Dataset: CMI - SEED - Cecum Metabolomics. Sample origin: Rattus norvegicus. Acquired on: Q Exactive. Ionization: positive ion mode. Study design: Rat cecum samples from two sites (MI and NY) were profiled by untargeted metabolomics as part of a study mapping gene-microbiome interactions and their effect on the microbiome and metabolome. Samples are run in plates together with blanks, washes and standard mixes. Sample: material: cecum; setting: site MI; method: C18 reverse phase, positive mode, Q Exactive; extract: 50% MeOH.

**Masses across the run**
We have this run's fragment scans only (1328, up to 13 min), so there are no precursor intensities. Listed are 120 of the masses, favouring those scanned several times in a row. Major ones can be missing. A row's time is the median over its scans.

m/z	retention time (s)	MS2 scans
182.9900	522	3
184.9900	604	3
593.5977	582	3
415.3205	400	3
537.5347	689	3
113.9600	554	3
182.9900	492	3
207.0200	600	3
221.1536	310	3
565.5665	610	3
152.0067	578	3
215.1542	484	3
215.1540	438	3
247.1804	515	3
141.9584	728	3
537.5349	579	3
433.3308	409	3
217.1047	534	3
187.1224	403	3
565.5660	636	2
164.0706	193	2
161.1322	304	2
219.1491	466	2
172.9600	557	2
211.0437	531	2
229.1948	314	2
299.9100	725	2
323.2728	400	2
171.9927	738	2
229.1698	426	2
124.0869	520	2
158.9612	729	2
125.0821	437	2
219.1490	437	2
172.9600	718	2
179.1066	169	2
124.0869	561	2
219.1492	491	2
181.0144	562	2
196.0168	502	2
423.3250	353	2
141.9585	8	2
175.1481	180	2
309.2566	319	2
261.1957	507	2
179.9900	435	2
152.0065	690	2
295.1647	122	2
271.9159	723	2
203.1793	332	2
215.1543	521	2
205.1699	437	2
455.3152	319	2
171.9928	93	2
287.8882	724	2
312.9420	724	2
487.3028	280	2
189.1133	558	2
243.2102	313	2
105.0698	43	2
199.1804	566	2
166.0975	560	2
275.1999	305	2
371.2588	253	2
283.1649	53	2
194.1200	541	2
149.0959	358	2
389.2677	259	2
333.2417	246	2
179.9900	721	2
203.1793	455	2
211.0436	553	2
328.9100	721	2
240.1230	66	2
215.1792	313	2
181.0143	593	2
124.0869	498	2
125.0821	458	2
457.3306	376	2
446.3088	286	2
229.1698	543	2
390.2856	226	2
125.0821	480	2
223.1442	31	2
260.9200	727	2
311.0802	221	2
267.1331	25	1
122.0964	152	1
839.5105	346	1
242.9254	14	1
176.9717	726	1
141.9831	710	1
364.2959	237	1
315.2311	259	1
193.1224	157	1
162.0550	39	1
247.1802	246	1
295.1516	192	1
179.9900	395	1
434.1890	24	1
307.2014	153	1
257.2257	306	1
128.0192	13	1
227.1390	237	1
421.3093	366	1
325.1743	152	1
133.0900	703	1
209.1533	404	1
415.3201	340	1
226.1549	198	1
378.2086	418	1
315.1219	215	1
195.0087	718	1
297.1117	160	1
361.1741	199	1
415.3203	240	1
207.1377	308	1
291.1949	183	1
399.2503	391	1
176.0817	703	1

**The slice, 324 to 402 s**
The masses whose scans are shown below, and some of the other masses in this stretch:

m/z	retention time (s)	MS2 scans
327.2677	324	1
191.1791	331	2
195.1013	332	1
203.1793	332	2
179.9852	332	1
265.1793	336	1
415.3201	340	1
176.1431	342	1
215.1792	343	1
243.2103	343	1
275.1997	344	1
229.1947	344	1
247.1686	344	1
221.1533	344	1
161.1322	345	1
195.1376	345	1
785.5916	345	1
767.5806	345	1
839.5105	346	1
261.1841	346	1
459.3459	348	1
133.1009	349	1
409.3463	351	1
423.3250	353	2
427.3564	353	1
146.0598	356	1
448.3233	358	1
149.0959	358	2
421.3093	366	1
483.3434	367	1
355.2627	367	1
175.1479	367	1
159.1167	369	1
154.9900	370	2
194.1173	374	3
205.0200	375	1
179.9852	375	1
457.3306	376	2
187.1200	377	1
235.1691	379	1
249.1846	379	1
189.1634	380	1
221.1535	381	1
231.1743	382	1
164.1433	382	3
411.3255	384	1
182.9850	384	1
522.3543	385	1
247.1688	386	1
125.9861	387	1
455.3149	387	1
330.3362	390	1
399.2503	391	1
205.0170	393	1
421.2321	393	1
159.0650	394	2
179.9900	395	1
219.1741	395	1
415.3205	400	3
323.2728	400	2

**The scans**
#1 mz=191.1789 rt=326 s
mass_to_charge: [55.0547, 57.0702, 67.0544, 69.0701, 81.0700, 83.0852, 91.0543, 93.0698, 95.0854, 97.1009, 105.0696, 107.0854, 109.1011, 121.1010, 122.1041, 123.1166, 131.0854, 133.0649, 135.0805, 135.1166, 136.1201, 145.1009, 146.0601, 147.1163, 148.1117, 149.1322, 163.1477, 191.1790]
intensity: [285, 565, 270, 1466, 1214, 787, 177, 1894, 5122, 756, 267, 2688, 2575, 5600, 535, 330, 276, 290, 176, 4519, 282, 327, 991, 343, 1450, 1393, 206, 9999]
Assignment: Ion formula C14H23+; adduct and structure open.
Assigned peaks:
  191.1790 = C14H23+ (precursor)
  149.1322 = C11H17+ (loss of C3H6)
  147.1163 = C11H15+ (loss of C3H8)
  135.1166 = C10H15+ (loss of C4H8)
  123.1166 = C9H15+ (loss of C5H8)
  121.1010 = C9H13+ (loss of C5H10)
  109.1011 = C8H13+ (loss of C6H10)
  107.0854 = C8H11+ (loss of C6H12)
  105.0696 = C8H9+ (loss of C6H14)
  97.1009 = C7H13+ (loss of C7H10)
  95.0854 = C7H11+ (loss of C7H12)
  93.0698 = C7H9+ (loss of C7H14)
  83.0852 = C6H11+ (loss of C8H12)
  81.0700 = C6H9+ (loss of C8H14)
  69.0701 = C5H9+ (loss of C9H14)
  67.0544 = C5H7+ (loss of C9H16)
  57.0702 = C4H9+ (loss of C10H14)
  55.0547 = C4H7+ (loss of C10H16)

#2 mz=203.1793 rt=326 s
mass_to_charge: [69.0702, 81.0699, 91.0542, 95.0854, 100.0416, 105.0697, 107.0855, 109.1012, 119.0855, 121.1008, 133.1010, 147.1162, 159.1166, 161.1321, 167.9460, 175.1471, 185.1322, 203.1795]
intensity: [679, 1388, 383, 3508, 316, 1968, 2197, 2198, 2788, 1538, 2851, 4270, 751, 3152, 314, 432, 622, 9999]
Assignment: Ion formula C15H23+; adduct and structure open.
Assigned peaks:
  203.1795 = C15H23+ (precursor)
  175.1471 = C13H19+ (loss of C2H4)
  161.1321 = C12H17+ (loss of C3H6)
  159.1166 = C12H15+ (loss of C3H8)
  147.1162 = C11H15+ (loss of C4H8)
  133.1010 = C10H13+ (loss of C5H10)
  121.1008 = C9H13+ (loss of C6H10)
  119.0855 = C9H11+ (loss of C6H12)
  109.1012 = C8H13+ (loss of C7H10)
  107.0855 = C8H11+ (loss of C7H12)
  105.0697 = C8H9+ (loss of C7H14)
  95.0854 = C7H11+ (loss of C8H12)
  91.0542 = C7H7+ (loss of C8H16)
  81.0699 = C6H9+ (loss of C9H14)
  69.0702 = C5H9+ (loss of C10H14)

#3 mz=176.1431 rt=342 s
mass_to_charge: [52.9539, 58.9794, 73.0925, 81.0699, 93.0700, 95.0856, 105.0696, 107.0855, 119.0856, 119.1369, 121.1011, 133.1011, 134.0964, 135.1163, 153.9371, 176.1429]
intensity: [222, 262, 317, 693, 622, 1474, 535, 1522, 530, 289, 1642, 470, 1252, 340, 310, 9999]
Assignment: Ion formula C12H18N+; adduct and structure open.
Assigned peaks:
  176.1429 = C12H18N+ (precursor)
  135.1163 = C10H15+ (loss of C2H3N)
  134.0964 = C9H12N+ (loss of C3H6)
  133.1011 = C10H13+ (loss of C2H5N)
  121.1011 = C9H13+ (loss of C3H5N)
  119.0856 = C9H11+ (loss of C3H7N)
  107.0855 = C8H11+ (loss of C4H7N)
  105.0696 = C8H9+ (loss of C4H9N)
  95.0856 = C7H11+ (loss of C5H7N)
  93.0700 = C7H9+ (loss of C5H9N)
  81.0699 = C6H9+ (loss of C6H9N)

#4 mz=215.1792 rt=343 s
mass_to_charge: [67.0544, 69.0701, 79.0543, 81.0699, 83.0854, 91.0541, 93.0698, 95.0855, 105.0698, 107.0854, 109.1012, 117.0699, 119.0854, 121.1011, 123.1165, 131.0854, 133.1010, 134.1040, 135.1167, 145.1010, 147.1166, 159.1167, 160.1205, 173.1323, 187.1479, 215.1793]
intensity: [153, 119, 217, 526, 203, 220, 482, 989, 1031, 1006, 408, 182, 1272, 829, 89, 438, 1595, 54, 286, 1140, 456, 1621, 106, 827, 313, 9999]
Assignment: Ion formula C16H23+; adduct and structure open.
Assigned peaks:
  215.1793 = C16H23+ (precursor)
  187.1479 = C14H19+ (loss of C2H4)
  173.1323 = C13H17+ (loss of C3H6)
  159.1167 = C12H15+ (loss of C4H8)
  147.1166 = C11H15+ (loss of C5H8)
  145.1010 = C11H13+ (loss of C5H10)
  135.1167 = C10H15+ (loss of C6H8)
  133.1010 = C10H13+ (loss of C6H10)
  131.0854 = C10H11+ (loss of C6H12)
  123.1165 = C9H15+ (loss of C7H8)
  121.1011 = C9H13+ (loss of C7H10)
  119.0854 = C9H11+ (loss of C7H12)
  117.0699 = C9H9+ (loss of C7H14)
  109.1012 = C8H13+ (loss of C8H10)
  107.0854 = C8H11+ (loss of C8H12)
  105.0698 = C8H9+ (loss of C8H14)
  95.0855 = C7H11+ (loss of C9H12)
  93.0698 = C7H9+ (loss of C9H14)
  91.0541 = C7H7+ (loss of C9H16)
  83.0854 = C6H11+ (loss of C10H12)
  81.0699 = C6H9+ (loss of C10H14)
  79.0543 = C6H7+ (loss of C10H16)
  69.0701 = C5H9+ (loss of C11H14)
  67.0544 = C5H7+ (loss of C11H16)

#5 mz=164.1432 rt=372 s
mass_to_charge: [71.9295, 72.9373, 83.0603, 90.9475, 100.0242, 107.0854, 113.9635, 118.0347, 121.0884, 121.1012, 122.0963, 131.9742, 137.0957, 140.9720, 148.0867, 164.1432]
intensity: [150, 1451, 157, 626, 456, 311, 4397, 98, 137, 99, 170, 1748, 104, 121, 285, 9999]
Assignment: Likely inorganic or metal-containing ion.

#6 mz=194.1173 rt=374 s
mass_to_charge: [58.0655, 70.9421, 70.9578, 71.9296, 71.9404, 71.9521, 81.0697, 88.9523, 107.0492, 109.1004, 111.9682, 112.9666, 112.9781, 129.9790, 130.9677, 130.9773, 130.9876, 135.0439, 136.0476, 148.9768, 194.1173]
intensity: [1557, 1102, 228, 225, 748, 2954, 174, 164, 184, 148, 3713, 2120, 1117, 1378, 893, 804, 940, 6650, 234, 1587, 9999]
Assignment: Ion C11H16NO2+, likely [M]+ of C11H16NO2; structure open.

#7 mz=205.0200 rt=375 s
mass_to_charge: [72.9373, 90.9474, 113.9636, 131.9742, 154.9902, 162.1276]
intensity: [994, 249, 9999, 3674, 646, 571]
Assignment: Likely inorganic or metal-containing ion.

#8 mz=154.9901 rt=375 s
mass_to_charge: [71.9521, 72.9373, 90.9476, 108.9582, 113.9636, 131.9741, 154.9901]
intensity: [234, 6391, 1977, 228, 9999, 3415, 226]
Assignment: Likely inorganic or metal-containing ion.

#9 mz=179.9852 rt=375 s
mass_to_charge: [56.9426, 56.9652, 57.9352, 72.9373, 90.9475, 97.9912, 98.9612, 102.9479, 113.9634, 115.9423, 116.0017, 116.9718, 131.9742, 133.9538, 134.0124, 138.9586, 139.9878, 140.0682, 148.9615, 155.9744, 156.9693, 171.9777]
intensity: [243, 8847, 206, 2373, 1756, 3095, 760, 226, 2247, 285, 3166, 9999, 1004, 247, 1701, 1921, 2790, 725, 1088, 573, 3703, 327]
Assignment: Likely inorganic or metal-containing ion.

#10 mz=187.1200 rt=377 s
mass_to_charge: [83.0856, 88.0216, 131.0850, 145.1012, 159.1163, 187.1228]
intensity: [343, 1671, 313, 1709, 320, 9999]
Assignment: Ion C12H15N2+, likely [M+H]+ of C12H14N2; structure open.
Assigned peaks:
  187.1228 = C12H15N2+ (precursor)
  145.1012 = C11H13+ (loss of CH2N2)
  131.0850 = C10H11+ (loss of C2H4N2)
  83.0856 = C6H11+ (loss of C6H4N2)

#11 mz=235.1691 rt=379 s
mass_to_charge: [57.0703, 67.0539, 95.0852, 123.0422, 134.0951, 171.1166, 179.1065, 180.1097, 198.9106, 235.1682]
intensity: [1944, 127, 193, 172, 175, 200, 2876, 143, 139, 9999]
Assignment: [M+H]+ of C15H22O2, probably 3,5-Ditert-butyl-4-hydroxybenzaldehyde, CC(C)(C)c1cc(C=O)cc(C(C)(C)C)c1O.
Assigned peaks:
  235.1682 = C15H23O2+ (precursor)
  179.1065 = C11H15O2+ from *c1cc(C=O)cc(C(C)(C)C)c1O
  171.1166 = C13H15+
  95.0852 = C7H11+ (loss of C8H12O2)
  67.0539 = C5H7+ (loss of C10H16O2)
  57.0703 = C4H9+ from *C(C)(C)C
Structure candidates for C15H22O2 [M+H]+, most likely first:
  88% 3,5-Ditert-butyl-4-hydroxybenzaldehyde, CC(C)(C)c1cc(C=O)cc(C(C)(C)C)c1O
  6% 3,5-Di-tert-butylsalicylaldehyde, CC(C)(C)c1cc(C=O)c(O)c(C(C)(C)C)c1
  6% none of these

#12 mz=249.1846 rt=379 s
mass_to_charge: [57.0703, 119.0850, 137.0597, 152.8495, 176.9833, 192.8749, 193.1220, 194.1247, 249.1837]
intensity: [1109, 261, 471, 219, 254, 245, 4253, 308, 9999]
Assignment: [M+H]+ of C16H24O2, probably 3',5'-Bis(tert-butyl)-4'-hydroxyacetophenone, CC(=O)c1cc(C(C)(C)C)c(O)c(C(C)(C)C)c1.
Assigned peaks:
  249.1837 = C16H25O2+ (precursor)
  193.1220 = C12H17O2+ from *c1cc(C(C)=O)cc(C(C)(C)C)c1O
  137.0597 = C8H9O2+ (loss of C8H16)
  119.0850 = C9H11+ (loss of C7H14O2)
  57.0703 = C4H9+ from *C(C)(C)C
Structure candidates for C16H24O2 [M+H]+, most likely first:
  75% 3',5'-Bis(tert-butyl)-4'-hydroxyacetophenone, CC(=O)c1cc(C(C)(C)C)c(O)c(C(C)(C)C)c1
  3% 1-(3,5-ditert-butyl-2-hydroxyphenyl)ethanone, CC(=O)c1cc(C(C)(C)C)cc(C(C)(C)C)c1O
  3% 7-tert-butyl-2,2,8-trimethyl-3,4-dihydrochromen-6-ol, Cc1c2c(cc(O)c1C(C)(C)C)CCC(C)(C)O2
  19% none of these

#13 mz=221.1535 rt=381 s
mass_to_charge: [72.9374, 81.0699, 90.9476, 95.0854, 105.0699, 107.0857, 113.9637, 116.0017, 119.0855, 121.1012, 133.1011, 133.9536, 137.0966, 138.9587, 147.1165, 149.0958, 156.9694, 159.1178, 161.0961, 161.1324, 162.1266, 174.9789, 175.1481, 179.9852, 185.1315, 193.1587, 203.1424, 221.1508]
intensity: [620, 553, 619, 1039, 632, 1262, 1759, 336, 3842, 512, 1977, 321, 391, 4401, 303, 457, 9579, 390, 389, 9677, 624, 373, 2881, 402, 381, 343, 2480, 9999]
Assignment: Neutral losses: H2O to 203.1424, CH2O2 to 175.1481, C2H4O2 to 161.1324. Fragments with one fitting formula: 161.1324 C12H17+, 133.1011 C10H13+, 121.1012 C9H13+, 119.0855 C9H11+, 107.0857 C8H11+, 105.0699 C8H9+, 95.0854 C7H11+, 81.0699 C6H9+. No confident formula. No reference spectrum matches.

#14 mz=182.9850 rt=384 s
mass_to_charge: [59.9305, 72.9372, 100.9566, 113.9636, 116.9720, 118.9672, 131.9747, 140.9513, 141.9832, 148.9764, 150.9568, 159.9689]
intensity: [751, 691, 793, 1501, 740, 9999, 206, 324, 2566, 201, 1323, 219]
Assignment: Likely inorganic or metal-containing ion.

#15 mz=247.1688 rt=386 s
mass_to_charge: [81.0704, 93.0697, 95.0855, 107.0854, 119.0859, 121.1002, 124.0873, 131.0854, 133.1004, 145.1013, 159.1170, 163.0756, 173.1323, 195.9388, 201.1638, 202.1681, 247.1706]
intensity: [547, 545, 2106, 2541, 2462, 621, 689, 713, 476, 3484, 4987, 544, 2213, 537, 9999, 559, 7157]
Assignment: Neutral losses: CH2O2 to 201.1638. Tentative formulas, best first: C16H23O2+, score 0.94. If C16H23O2+: assigned product ions: 201.1638 C15H21+, 173.1323 C13H17+, 163.0756 C10H11O2+, 159.1170 C12H15+, 145.1013 C11H13+, 133.1004 C10H13+, 131.0854 C10H11+, 121.1002 C9H13+, 119.0859 C9H11+, 107.0854 C8H11+, 95.0855 C7H11+, 93.0697 C7H9+, 81.0704 C6H9+. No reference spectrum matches.

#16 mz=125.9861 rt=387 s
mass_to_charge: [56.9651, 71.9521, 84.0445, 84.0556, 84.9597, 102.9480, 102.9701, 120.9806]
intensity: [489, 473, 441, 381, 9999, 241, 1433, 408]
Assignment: Reads as calcium adduct ion (CaC3H4NO2+).

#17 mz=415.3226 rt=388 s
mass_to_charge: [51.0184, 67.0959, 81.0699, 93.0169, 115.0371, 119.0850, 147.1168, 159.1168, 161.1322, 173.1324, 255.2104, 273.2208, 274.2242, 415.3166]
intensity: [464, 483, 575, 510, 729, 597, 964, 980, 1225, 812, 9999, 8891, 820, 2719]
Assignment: Fragments with one fitting formula: 173.1324 C13H17+, 161.1322 C12H17+, 159.1168 C12H15+, 147.1168 C11H15+, 119.0850 C9H11+, 81.0699 C6H9+. No confident formula. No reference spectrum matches.

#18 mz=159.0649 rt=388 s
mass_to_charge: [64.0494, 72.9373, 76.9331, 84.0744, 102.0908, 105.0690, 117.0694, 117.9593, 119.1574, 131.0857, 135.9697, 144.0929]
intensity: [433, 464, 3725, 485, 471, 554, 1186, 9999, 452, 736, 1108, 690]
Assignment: Likely inorganic or metal-containing ion. A better scan would help confirm this.

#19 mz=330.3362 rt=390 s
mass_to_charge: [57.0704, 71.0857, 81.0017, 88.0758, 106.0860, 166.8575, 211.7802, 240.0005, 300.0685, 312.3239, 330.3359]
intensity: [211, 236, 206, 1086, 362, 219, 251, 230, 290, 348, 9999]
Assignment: Ion formula C20H44NO2+; adduct and structure open.
Assigned peaks:
  330.3359 = C20H44NO2+ (precursor)
  106.0860 = C4H12NO2+
  88.0758 = C4H10NO+
  71.0857 = C5H11+
  57.0704 = C4H9+

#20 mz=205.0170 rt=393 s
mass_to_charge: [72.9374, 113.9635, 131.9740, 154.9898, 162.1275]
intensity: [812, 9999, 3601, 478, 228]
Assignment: Likely inorganic or metal-containing ion.

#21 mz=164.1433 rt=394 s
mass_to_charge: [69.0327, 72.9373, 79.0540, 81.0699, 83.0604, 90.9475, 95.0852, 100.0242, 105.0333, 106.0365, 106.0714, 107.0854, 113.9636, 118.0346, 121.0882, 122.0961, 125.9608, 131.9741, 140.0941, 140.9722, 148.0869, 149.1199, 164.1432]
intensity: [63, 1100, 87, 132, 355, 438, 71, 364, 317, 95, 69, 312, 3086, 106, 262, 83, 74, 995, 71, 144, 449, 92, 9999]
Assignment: Likely inorganic or metal-containing ion. A better scan would help confirm this.

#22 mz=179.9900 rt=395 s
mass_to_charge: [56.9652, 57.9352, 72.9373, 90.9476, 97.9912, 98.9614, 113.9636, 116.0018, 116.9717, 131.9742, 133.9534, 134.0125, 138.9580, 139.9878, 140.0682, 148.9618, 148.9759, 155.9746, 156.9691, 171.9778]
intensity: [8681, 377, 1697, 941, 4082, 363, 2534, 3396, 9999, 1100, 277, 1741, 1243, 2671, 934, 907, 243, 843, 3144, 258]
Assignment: Likely inorganic or metal-containing ion.

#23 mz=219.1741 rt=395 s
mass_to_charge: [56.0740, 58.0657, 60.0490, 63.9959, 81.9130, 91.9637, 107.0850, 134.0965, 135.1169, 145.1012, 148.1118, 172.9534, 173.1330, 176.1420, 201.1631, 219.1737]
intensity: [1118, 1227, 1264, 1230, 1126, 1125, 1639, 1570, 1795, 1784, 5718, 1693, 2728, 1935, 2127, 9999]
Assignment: Best ion formula, uncertain: C15H23O+.

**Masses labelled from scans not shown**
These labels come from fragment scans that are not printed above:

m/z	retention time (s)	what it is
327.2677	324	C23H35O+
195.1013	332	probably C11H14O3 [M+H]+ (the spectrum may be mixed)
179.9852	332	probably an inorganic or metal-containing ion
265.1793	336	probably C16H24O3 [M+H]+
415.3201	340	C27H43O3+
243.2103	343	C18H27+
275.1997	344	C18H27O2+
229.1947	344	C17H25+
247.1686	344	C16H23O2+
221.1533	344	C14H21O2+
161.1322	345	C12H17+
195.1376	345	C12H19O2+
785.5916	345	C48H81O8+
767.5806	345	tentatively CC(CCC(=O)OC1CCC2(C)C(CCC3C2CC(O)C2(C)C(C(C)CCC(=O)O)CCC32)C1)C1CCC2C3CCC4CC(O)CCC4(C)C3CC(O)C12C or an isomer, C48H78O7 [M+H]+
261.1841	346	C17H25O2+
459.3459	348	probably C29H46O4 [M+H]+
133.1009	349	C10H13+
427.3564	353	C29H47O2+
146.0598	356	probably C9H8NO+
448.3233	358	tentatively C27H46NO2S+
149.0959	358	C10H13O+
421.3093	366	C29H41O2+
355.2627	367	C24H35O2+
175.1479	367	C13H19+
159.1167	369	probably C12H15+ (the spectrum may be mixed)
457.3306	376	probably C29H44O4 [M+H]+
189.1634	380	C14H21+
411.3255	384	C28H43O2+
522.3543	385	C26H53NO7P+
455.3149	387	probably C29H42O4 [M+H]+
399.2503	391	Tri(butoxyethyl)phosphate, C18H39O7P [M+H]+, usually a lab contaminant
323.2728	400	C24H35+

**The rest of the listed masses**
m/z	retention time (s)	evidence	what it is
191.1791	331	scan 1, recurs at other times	C14H23+ (perhaps background, or a peak's tail)
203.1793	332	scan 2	C15H23+
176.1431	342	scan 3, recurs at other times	C12H18N+ (perhaps background, or a peak's tail)
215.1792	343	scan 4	C16H23+
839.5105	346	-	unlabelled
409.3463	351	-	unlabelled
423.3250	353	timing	probably [M+H-2H2O]+ of the molecule that gives 459.3459 (C29H46O4)
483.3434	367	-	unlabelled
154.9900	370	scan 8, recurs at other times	probably an inorganic or metal-containing ion (perhaps background, or a peak's tail)
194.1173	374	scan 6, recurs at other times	probably C11H16NO2 [M]+ (perhaps background, or a peak's tail)
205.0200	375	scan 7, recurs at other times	probably an inorganic or metal-containing ion (perhaps background, or a peak's tail)
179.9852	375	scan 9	probably an inorganic or metal-containing ion
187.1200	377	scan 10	probably C12H14N2 [M+H]+
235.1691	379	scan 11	likely 3,5-Ditert-butyl-4-hydroxybenzaldehyde, C15H22O2 [M+H]+, usually a lab contaminant
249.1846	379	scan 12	likely 3',5'-Bis(tert-butyl)-4'-hydroxyacetophenone, C16H24O2 [M+H]+, usually a lab contaminant
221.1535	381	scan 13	unlabelled
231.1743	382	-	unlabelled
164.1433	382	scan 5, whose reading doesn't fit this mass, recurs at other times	unlabelled (perhaps background, or a peak's tail)
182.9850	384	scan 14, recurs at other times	probably an inorganic or metal-containing ion (perhaps background, or a peak's tail)
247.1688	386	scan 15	unlabelled
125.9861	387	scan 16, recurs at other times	probably a calcium adduct ion (perhaps background, or a peak's tail)
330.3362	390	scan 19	C20H44NO2+
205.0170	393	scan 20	probably an inorganic or metal-containing ion
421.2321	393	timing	probably [M+Na]+ of the molecule that gives 399.2503 (Tri(butoxyethyl)phosphate), usually a lab contaminant
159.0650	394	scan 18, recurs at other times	probably an inorganic or metal-containing ion (perhaps background, or a peak's tail)
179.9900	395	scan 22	probably an inorganic or metal-containing ion
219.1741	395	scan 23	tentatively C15H23O+
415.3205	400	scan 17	unlabelled

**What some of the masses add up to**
- At 348 s, 2 masses probably come from one molecule, C29H46O4: 459.3459 [M+H]+ and 423.3250 [M+H-2H2O]+.
- At 391 s, 2 masses probably come from one molecule, Tri(butoxyethyl)phosphate (C18H39O7P), usually a lab contaminant: 399.2503 [M+H]+ and 421.2321 [M+Na]+.